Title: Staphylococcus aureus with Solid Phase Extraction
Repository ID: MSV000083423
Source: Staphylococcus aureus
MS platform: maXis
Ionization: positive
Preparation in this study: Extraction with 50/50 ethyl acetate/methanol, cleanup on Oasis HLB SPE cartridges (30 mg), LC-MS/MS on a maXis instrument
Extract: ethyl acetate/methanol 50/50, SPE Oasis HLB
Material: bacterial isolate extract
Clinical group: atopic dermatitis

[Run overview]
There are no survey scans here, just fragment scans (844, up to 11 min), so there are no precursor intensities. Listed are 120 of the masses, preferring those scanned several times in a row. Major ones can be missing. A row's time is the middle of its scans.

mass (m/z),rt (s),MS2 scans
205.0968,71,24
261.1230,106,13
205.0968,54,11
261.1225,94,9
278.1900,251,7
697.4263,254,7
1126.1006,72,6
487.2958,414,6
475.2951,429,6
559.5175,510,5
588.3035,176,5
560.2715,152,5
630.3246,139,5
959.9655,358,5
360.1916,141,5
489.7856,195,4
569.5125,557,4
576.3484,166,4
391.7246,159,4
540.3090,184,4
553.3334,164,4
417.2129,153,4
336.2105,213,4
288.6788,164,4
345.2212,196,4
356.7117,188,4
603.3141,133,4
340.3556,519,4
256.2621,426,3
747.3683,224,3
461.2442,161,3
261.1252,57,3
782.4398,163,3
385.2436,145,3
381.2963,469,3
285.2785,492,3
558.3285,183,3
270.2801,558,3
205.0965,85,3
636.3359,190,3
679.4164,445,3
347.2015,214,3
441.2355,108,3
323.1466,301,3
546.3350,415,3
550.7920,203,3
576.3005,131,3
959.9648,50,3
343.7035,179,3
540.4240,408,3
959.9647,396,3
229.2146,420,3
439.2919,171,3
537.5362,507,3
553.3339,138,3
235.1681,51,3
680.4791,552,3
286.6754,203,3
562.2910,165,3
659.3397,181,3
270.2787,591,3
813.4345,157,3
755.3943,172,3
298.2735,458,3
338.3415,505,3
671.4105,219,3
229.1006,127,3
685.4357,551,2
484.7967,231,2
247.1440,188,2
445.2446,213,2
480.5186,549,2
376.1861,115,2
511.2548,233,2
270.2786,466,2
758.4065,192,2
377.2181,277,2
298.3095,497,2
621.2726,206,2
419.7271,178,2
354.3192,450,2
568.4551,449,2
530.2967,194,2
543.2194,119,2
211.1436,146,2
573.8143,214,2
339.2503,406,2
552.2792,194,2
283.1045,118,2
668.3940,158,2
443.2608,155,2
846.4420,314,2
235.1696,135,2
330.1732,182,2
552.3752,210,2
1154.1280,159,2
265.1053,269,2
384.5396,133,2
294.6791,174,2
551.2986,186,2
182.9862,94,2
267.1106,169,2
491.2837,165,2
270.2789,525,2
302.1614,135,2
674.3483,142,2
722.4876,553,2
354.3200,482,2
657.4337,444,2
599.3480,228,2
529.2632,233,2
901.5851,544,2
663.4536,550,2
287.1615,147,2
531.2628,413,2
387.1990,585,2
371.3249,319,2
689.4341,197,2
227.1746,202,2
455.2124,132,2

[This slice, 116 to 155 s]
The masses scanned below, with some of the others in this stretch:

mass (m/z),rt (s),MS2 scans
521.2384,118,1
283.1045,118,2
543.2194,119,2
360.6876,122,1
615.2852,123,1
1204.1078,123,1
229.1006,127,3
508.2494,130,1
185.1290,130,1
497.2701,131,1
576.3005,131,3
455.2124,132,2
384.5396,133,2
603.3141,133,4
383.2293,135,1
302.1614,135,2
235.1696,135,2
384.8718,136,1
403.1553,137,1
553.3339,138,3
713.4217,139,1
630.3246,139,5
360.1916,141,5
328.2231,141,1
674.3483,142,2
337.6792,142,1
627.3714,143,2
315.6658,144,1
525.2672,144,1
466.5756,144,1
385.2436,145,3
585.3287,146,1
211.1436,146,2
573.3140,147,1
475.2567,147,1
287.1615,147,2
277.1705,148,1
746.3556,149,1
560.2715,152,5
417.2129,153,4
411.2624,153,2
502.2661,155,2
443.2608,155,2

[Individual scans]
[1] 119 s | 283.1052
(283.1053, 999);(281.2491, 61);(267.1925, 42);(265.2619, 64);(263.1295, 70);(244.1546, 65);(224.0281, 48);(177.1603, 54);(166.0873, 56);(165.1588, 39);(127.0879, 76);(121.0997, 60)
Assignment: Best ion formula, uncertain: C14H16N2NaO3+. Another ion of the same compound would help confirm this.

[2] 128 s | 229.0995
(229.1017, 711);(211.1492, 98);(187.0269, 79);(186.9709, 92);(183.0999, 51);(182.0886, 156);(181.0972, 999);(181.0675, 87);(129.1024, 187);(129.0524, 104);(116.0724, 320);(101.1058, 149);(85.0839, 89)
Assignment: C10H17N2O2S+; most likely C10H16N2O2S as [M+H]+. No structure assigned.
Ranked candidates for C10H16N2O2S [M+H]+: cyclo(methionylpropyl), CSCCC1NC(=O)C2CCCN2C1=O (0.15) | not listed (0.85)
Peaks: 229.1017 precursor | 181.0972 C9H13N2O2+ (CH4S lost) | 129.1024 C6H13N2O+ (C4H4OS lost) | 101.1058 C5H13N2+

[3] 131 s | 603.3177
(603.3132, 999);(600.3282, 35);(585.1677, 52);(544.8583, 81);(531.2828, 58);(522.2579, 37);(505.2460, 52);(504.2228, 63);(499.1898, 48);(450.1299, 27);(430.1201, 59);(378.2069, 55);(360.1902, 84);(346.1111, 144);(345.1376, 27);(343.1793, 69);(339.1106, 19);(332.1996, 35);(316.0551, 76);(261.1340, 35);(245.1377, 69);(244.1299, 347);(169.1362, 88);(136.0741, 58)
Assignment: C29H43N6O8+; most likely C29H42N6O8 as [M+H]+. No structure assigned. A better scan would help confirm this.
Ranked candidates for C29H42N6O8 [M+H]+: CC(C)C(N)C(=O)N1CCCC1C(=O)NC(Cc1ccc(O)cc1)C(=O)N1CCCC1C(=O)NC(CCC(N)=O)C(=O)O (0.47) | not listed (0.53)
Peaks: 603.3132 precursor | 531.2828 C27H39N4O7+ (C2H4N2O lost) | 505.2460 C28H33N4O5+ | 504.2228 C27H30N5O5+ | 430.1201 C20H20N3O8+ | 346.1111 C15H16N5O5+ | 345.1376 C13H21N4O7+ | 343.1793 C11H27N4O8+ | 339.1106 C17H15N4O4+ | 332.1996 C23H26NO+ | 316.0551 C14H10N3O6+ | 136.0741 C8H10NO+

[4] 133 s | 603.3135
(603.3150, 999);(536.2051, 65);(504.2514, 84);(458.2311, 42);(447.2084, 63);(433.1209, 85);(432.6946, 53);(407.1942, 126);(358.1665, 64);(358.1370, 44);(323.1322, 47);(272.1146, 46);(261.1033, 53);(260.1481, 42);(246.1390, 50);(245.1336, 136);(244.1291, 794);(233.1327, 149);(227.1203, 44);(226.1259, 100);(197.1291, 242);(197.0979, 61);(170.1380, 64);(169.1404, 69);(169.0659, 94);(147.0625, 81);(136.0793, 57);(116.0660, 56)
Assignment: Tentatively CC(C)C(N)C(=O)N1CCCC1C(=O)NC(Cc1ccc(O)cc1)C(=O)N1CCCC1C(=O)NC(CCC(N)=O)C(=O)O or a related isomer (C29H42N6O8, [M+H]+). A better scan would help confirm this.
Peaks: 603.3150 precursor | 447.2084 C23H31N2O7+ | 358.1665 C20H24NO5+ | 244.1291 C10H18N3O4+ | 197.1291 C10H17N2O2+ | 170.1380 C7H16N5+

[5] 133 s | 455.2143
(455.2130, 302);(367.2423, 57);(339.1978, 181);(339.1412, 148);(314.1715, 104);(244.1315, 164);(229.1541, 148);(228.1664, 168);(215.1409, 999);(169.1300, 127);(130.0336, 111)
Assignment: Ion formula C20H31N4O8+; adduct and structure open. A better scan would help confirm this.
Ranked candidates for C20H32N4O9 [M+H-H2O]+: CC(C)C(NC(=O)C1CCCN1C(=O)C(CCC(=O)O)NC(=O)C(N)CCC(=O)O)C(=O)O (in silico) (0.17) | not listed (0.83)
Peaks: 455.2130 precursor | 244.1315 C15H18NO2+ | 229.1541 C11H21N2O3+ | 215.1409 C15H19O+

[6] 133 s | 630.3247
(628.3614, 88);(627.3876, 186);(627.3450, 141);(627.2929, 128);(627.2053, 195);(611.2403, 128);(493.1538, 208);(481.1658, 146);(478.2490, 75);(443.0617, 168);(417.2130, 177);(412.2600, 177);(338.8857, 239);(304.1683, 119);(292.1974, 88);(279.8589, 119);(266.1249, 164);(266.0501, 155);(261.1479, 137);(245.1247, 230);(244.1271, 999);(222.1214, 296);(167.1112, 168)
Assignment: C30H44N7O8+; most likely C30H43N7O8 as [M+H]+. No structure assigned. A better scan would help confirm this.
Ranked candidates for C30H43N7O8 [M+H]+: NCCCCC(NC(=O)C1CCC(=O)N1)C(=O)NC(Cc1ccccc1)C(=O)N1CCCC1C(=O)NC(CCC(N)=O)C(=O)O (in silico) (0.21) | not listed (0.79)
Peaks: 292.1974 C11H26N5O4+ | 266.0501 C9H8N5O5+ | 261.1479 C16H21O3+

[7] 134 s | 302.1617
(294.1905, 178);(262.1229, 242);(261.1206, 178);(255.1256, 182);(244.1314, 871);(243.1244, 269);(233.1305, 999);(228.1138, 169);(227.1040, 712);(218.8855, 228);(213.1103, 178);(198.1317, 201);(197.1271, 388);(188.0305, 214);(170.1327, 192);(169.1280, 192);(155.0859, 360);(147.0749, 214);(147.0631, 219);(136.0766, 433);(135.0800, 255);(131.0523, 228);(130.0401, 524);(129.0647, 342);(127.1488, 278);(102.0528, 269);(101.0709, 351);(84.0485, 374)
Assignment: Best ion formula, uncertain: C14H24NO6+. A better scan would help confirm this.

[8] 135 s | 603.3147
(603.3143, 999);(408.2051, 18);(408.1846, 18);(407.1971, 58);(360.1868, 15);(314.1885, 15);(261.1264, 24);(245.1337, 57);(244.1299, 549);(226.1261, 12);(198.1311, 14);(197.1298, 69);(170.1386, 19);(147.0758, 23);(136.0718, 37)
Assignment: [M+H]+ of C29H42N6O8; probably CC(C)C(N)C(=O)N1CCCC1C(=O)NC(Cc1ccc(O)cc1)C(=O)N1CCCC1C(=O)NC(CCC(N)=O)C(=O)O or a near isomer.
Peaks: 603.3143 precursor | 407.1971 C24H27N2O4+ | 261.1264 C19H17O+ | 147.0758 C5H11N2O3+ | 136.0718 C3H10N3O3+

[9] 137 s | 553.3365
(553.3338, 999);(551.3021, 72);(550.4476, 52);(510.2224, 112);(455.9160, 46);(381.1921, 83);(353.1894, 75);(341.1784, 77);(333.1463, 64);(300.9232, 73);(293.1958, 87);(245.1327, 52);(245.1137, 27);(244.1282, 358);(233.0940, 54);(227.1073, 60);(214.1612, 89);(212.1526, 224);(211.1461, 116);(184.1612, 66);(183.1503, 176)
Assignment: Best ion formula, uncertain: C26H45N6O7+. A better scan would help confirm this.
Ranked candidates for C26H44N6O7 [M+H]+: CC(C)CC(N)C(=O)N1CCCC1C(=O)NC(C(=O)N1CCCC1C(=O)NC(CCC(N)=O)C(=O)O)C(C)C (0.24) | not listed (0.76)
Peaks: 553.3338 precursor | 333.1463 C17H21N2O5+ | 244.1282 C10H18N3O4+ | 233.0940 C17H13O+ | 211.1461 C16H19+ | 183.1503 C10H19N2O+

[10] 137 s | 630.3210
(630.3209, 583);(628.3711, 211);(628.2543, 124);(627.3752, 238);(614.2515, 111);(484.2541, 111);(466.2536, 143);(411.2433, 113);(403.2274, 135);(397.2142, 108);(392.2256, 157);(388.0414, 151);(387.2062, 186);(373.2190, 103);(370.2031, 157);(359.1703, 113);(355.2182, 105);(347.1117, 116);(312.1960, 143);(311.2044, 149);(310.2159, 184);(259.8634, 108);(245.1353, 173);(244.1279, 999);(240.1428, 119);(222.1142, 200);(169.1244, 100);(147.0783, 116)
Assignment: C30H44N7O8+; most likely C30H43N7O8 as [M+H]+. No structure assigned. A better scan would help confirm this.
Ranked candidates for C30H43N7O8 [M+H]+: NCCCCC(NC(=O)C1CCC(=O)N1)C(=O)NC(Cc1ccccc1)C(=O)N1CCCC1C(=O)NC(CCC(N)=O)C(=O)O (in silico) (0.21) | not listed (0.79)
Peaks: 630.3209 precursor | 387.2062 C25H27N2O2+

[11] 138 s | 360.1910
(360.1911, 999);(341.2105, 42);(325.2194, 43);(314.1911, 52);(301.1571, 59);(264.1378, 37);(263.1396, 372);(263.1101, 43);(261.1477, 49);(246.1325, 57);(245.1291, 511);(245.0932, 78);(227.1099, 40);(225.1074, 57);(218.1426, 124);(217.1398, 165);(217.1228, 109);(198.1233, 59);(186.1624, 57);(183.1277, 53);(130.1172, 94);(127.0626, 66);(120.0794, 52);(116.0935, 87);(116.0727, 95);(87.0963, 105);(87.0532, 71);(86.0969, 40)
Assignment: Tentatively Pro-Phe-Pro, O=C(NC(Cc1ccccc1)C(=O)N1CCCC1C(=O)O)C1CCCN1 or a related isomer (C19H25N3O4, [M+H]+). Likely class: Polypeptides. A better scan would help confirm this.
Peaks: 360.1911 precursor | 264.1378 C18H18NO+ | 263.1396 C14H19N2O3+ (C5H7NO lost) | 261.1477 C16H21O3+ (C3H5N3O lost) | 245.1291 C14H17N2O2+ | 217.1228 C14H17O2+ | 198.1233 C9H16N3O2+ | 120.0794 C8H10N+ | 87.0532 C3H7N2O+ | 86.0969 C5H12N+

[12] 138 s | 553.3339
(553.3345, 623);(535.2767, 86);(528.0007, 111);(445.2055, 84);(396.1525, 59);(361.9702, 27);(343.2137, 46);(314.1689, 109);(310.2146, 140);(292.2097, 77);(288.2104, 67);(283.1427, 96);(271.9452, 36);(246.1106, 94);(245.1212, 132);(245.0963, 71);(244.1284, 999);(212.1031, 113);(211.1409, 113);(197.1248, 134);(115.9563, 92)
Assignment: Best ion formula, uncertain: C26H45N6O7+. A better scan would help confirm this.
Ranked candidates for C26H44N6O7 [M+H]+: CC(C)CC(N)C(=O)N1CCCC1C(=O)NC(C(=O)N1CCCC1C(=O)NC(CCC(N)=O)C(=O)O)C(C)C (0.24) | not listed (0.76)
Peaks: 553.3345 precursor | 396.1525 C16H22N5O7+ | 283.1427 C17H19N2O2+ | 246.1106 C14H16NO3+ | 244.1284 C10H18N3O4+ | 212.1031 C9H14N3O3+ | 197.1248 C5H17N4O4+

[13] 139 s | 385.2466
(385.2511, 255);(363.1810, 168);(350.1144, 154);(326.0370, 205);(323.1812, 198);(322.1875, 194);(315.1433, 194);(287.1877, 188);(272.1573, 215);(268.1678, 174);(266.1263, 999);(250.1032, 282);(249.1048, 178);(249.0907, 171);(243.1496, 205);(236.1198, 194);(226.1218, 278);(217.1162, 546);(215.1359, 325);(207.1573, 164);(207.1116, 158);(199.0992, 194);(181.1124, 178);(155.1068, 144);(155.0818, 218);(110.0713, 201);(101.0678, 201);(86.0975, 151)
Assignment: C18H33N4O5+; most likely C18H32N4O5 as [M+H]+. No structure assigned. A better scan would help confirm this.
Ranked candidates for C18H32N4O5 [M+H]+: CCC(C)C(N)C(=O)NCC(=O)N1CCCC1C(=O)NC(C(=O)O)C(C)C (in silico) (0.06) | CC(C)CC(N)C(=O)NCC(=O)N1CCCC1C(=O)NC(C(=O)O)C(C)C (in silico) (0.06) | not listed (0.88)
Peaks: 287.1877 C16H23N4O+ | 272.1573 C12H22N3O4+ | 243.1496 C15H19N2O+ | 226.1218 C15H16NO+ | 217.1162 C9H17N2O4+ | 215.1359 C10H19N2O3+ | 207.1116 C11H15N2O2+ | 155.1068 C9H15O2+ | 155.0818 C7H11N2O2+ | 110.0713 C5H8N3+ | 86.0975 C5H12N+

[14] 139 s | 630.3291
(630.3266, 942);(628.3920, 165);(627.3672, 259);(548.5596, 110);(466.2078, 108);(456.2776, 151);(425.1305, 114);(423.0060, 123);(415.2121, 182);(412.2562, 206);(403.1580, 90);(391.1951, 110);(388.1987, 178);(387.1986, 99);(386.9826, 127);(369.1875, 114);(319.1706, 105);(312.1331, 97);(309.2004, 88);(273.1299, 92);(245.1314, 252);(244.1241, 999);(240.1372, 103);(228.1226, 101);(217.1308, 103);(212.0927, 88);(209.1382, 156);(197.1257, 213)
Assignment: C30H44N7O8+; most likely C30H43N7O8 as [M+H]+. No structure assigned. Likely class: Polypeptides. A better scan would help confirm this.
Ranked candidates for C30H43N7O8 [M+H]+: NCCCCC(NC(=O)C1CCC(=O)N1)C(=O)NC(Cc1ccccc1)C(=O)N1CCCC1C(=O)NC(CCC(N)=O)C(=O)O (in silico) (0.19) | not listed (0.81)
Peaks: 630.3266 precursor | 425.1305 C22H21N2O7+ | 415.2121 C24H31O6+ | 312.1331 C17H18N3O3+ | 245.1314 C19H17+ | 244.1241 C5H18N5O6+ | 240.1372 C16H18NO+

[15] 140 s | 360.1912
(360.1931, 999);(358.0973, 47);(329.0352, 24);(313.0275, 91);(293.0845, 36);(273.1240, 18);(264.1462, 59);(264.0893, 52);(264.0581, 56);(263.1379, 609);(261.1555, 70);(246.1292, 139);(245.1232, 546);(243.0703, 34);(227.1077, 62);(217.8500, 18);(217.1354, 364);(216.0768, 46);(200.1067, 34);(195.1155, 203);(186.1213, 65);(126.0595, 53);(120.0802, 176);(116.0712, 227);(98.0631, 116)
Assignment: Tentatively Pro-Pro-Phe, O=C(O)C(Cc1ccccc1)NC(=O)C1CCCN1C(=O)C1CCCN1 or a related isomer (C19H25N3O4, [M+H]+).
Peaks: 360.1931 precursor | 263.1379 C14H19N2O3+ (C5H7NO lost) | 227.1077 C15H15O2+ | 216.0768 C11H10N3O2+ | 200.1067 C13H14NO+ | 195.1155 C15H15+ | 186.1213 C8H16N3O2+ | 120.0802 C8H10N+ | 116.0712 C5H10NO2+

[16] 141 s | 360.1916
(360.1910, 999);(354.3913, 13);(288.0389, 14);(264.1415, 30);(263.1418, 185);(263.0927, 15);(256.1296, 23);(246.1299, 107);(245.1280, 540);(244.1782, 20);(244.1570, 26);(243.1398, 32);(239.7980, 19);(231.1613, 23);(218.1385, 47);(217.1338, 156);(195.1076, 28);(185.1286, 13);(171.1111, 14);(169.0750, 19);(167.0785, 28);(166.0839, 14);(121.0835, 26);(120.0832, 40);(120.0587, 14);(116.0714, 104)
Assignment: Tentatively Pro-Phe-Pro, O=C(NC(Cc1ccccc1)C(=O)N1CCCC1C(=O)O)C1CCCN1 or a related isomer (C19H25N3O4, [M+H]+).
Peaks: 360.1910 precursor | 245.1280 C14H17N2O2+ | 243.1398 C16H19O2+ | 217.1338 C13H17N2O+ | 116.0714 C5H10NO2+

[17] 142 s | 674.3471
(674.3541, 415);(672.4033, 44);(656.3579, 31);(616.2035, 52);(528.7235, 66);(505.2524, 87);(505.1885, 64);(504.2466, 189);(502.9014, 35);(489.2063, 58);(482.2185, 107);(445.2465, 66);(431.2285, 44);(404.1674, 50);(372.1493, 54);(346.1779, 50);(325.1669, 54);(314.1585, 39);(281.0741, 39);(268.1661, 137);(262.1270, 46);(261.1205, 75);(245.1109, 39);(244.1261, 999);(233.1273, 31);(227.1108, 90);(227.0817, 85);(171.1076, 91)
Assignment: C32H48N7O9+; most likely C32H47N7O9 as [M+H]+. No structure assigned. A better scan would help confirm this.
Ranked candidates for C32H47N7O9 [M+H]+: CC(N)C(=O)NC(C(=O)N1CCCC1C(=O)NC(Cc1ccc(O)cc1)C(=O)N1CCCC1C(=O)NC(CCC(N)=O)C(=O)O)C(C)C (0.29) | not listed (0.71)
Peaks: 674.3541 precursor | 505.1885 C23H29N4O9+ | 227.0817 C13H11N2O2+

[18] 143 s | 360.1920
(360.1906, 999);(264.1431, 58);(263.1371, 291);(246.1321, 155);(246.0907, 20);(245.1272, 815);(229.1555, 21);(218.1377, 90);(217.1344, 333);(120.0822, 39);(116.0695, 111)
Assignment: [M+H]+ of C19H25N3O4; probably Pro-Phe-Pro, O=C(NC(Cc1ccccc1)C(=O)N1CCCC1C(=O)O)C1CCCN1 or a near isomer.
Peaks: 360.1906 precursor | 263.1371 C14H19N2O3+ (C5H7NO lost) | 245.1272 C14H17N2O2+ | 217.1344 C13H17N2O+ | 120.0822 C8H10N+ | 116.0695 C5H10NO2+

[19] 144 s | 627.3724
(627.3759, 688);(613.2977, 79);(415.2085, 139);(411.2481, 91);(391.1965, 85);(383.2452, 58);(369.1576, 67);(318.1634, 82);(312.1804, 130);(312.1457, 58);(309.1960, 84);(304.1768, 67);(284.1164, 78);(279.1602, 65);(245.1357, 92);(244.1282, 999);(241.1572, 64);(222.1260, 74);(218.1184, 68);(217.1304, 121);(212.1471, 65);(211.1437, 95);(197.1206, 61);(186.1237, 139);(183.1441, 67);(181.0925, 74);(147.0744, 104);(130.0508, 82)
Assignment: C29H51N6O9+; most likely C29H50N6O9 as [M+H]+. No structure assigned. A better scan would help confirm this.
Ranked candidates for C29H50N6O9 [M+H]+: CCC(C)C(NC(=O)C1CCCN1C(=O)C(N)C(C)C)C(=O)NC(C(=O)N1CCCC1C(=O)NC(C(=O)O)C(C)O)C(C)O (0.14) | not listed (0.86)
Peaks: 627.3759 precursor | 369.1576 C12H25N4O9+ | 309.1960 C20H25N2O+ | 244.1282 C10H18N3O4+ | 241.1572 C17H21O+ | 222.1260 C16H16N+ | 218.1184 C13H16NO2+ | 211.1437 C11H19N2O2+ | 186.1237 C8H16N3O2+ | 181.0925 C4H13N4O4+ | 130.0508 C5H8NO3+

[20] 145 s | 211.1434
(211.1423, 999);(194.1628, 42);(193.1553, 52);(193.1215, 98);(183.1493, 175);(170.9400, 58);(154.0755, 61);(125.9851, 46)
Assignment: C11H19N2O2+; most likely C11H18N2O2 as [M+H]+. No structure assigned.

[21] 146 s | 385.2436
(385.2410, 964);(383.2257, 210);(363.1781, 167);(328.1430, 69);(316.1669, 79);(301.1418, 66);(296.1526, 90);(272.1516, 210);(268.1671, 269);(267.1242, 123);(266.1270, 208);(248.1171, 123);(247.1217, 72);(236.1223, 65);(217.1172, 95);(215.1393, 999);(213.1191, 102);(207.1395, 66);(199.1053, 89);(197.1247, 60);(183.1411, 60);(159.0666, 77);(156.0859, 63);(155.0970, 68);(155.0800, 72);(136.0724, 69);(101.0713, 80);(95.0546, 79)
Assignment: C18H33N4O5+; most likely C18H32N4O5 as [M+H]+. No structure assigned. A better scan would help confirm this.
Ranked candidates for C18H32N4O5 [M+H]+: CCC(C)C(N)C(=O)NCC(=O)N1CCCC1C(=O)NC(C(=O)O)C(C)C (in silico) (0.06) | CC(C)CC(N)C(=O)NCC(=O)N1CCCC1C(=O)NC(C(=O)O)C(C)C (in silico) (0.06) | not listed (0.88)
Peaks: 385.2410 precursor | 267.1242 C14H19O5+ | 236.1223 C8H18N3O5+ | 217.1172 C9H17N2O4+ | 215.1393 C10H19N2O3+ | 213.1191 C5H17N4O5+ | 207.1395 C13H19O2+ | 199.1053 C9H15N2O3+ | 197.1247 C5H17N4O4+ | 159.0666 C8H7N4+ | 155.0800 C7H11N2O2+ | 101.0713 C4H9N2O+

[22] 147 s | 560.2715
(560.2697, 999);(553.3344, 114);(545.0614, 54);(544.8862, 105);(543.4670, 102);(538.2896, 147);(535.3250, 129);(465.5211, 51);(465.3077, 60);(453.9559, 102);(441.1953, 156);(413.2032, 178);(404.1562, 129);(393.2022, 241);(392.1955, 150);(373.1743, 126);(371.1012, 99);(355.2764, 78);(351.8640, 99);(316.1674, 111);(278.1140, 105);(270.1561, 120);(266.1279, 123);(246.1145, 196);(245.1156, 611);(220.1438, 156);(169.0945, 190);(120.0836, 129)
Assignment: Tentatively CC(N)C(=O)N1CCCC1C(=O)NC(Cc1ccccc1)C(=O)N1CCCC1C(=O)NC(CCC(=O)O)C(=O)O or a related isomer (C27H37N5O8, [M+H]+). A better scan would help confirm this.
Peaks: 560.2697 precursor | 404.1562 C18H22N5O6+ | 371.1012 C17H15N4O6+ | 355.2764 C23H35N2O+ | 266.1279 C16H16N3O+ | 245.1156 C15H17O3+ | 220.1438 C12H18N3O+

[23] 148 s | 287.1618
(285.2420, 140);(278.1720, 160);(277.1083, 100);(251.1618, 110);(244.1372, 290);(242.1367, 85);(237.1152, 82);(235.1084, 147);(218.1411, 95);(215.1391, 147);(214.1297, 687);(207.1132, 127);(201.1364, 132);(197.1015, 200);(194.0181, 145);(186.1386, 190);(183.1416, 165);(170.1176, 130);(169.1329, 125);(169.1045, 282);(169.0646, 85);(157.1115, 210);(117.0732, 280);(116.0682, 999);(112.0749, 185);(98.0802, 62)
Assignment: Best ion formula, uncertain: C13H23N2O5+. A better scan would help confirm this.

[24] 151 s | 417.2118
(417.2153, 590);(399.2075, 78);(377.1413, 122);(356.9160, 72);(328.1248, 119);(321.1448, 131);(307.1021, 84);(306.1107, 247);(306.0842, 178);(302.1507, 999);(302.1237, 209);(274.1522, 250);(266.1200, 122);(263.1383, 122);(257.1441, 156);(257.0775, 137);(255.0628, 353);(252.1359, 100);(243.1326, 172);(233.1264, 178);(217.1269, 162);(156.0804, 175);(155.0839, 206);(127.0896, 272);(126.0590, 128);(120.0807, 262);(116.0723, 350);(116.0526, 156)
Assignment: C21H29N4O5+; most likely C21H28N4O5 as [M+H]+. No structure assigned. Likely class: Polypeptides. A better scan would help confirm this.
Ranked candidates for C21H28N4O5 [M+H]+: NCC(=O)N1CCCC1C(=O)NC(Cc1ccccc1)C(=O)N1CCCC1C(=O)O (in silico) (0.14) | not listed (0.86)
Peaks: 417.2153 precursor | 328.1248 C17H18N3O4+ (C4H11NO lost) | 321.1448 C16H21N2O5+ (C5H8N2 lost) | 307.1021 C13H15N4O5+ | 302.1507 C16H20N3O3+ | 274.1522 C15H20N3O2+ | 263.1383 C14H19N2O3+ | 257.0775 C15H13O4+ | 255.0628 C15H11O4+ | 243.1326 C11H19N2O4+ | 233.1264 C13H17N2O2+ | 217.1269 C8H17N4O3+ | 156.0804 C11H10N+ | 155.0839 C12H11+ | 120.0807 C8H10N+

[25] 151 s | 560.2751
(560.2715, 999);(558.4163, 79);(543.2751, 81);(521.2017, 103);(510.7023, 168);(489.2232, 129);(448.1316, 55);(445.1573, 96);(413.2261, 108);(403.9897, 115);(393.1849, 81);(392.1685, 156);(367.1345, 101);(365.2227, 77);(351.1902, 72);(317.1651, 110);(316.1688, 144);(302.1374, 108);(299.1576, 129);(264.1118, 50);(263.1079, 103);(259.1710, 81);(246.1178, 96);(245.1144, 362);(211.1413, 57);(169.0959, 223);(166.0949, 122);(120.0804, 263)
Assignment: Best ion formula, uncertain: C27H38N5O8+. A better scan would help confirm this.
Ranked candidates for C27H37N5O8 [M+H]+: CC(N)C(=O)N1CCCC1C(=O)NC(Cc1ccccc1)C(=O)N1CCCC1C(=O)NC(CCC(=O)O)C(=O)O (0.48) | not listed (0.52)
Peaks: 560.2715 precursor | 489.2232 C25H33N2O8+ (C2H5N3 lost) | 445.1573 C22H25N2O8+ | 392.1685 C20H26NO7+ | 263.1079 C18H15O2+ | 259.1710 C17H23O2+ | 169.0959 C8H13N2O2+ | 120.0804 C8H10N+

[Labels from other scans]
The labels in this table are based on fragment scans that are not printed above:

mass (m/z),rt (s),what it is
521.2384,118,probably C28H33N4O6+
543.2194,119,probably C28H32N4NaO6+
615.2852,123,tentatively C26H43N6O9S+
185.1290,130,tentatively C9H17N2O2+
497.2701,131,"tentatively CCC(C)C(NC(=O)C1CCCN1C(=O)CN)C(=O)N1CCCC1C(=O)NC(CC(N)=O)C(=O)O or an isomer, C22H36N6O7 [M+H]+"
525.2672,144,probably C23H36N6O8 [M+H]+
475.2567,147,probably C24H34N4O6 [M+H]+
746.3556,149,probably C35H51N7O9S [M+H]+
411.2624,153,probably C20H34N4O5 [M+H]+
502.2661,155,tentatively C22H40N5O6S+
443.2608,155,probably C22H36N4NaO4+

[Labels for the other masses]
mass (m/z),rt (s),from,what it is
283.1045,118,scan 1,tentatively C14H16N2NaO3+
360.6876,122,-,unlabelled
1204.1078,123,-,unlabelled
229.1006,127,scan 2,probably C10H16N2O2S [M+H]+
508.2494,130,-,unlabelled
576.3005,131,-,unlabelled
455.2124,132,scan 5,probably C20H31N4O8+
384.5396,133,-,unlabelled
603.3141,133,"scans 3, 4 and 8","likely CC(C)C(N)C(=O)N1CCCC1C(=O)NC(Cc1ccc(O)cc1)C(=O)N1CCCC1C(=O)NC(CCC(N)=O)C(=O)O or an isomer, C29H42N6O8 [M+H]+"
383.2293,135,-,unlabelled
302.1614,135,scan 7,tentatively C14H24NO6+
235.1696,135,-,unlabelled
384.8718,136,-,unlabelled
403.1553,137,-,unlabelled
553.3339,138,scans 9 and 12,tentatively C26H45N6O7+
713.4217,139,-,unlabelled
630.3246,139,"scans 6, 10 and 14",probably C30H43N7O8 [M+H]+
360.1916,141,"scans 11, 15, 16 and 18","likely Pro-Phe-Pro or an isomer, C19H25N3O4 [M+H]+"
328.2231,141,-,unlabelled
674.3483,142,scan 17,probably C32H47N7O9 [M+H]+
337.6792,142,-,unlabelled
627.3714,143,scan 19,probably C29H50N6O9 [M+H]+
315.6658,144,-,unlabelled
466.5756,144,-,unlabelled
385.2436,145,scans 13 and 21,probably C18H32N4O5 [M+H]+
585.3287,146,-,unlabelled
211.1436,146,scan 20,probably C11H18N2O2 [M+H]+
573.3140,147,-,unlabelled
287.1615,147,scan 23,tentatively C13H23N2O5+
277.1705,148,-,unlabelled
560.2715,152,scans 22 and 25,"tentatively CC(N)C(=O)N1CCCC1C(=O)NC(Cc1ccccc1)C(=O)N1CCCC1C(=O)NC(CCC(=O)O)C(=O)O or an isomer, C27H37N5O8 [M+H]+"
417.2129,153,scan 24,probably C21H28N4O5 [M+H]+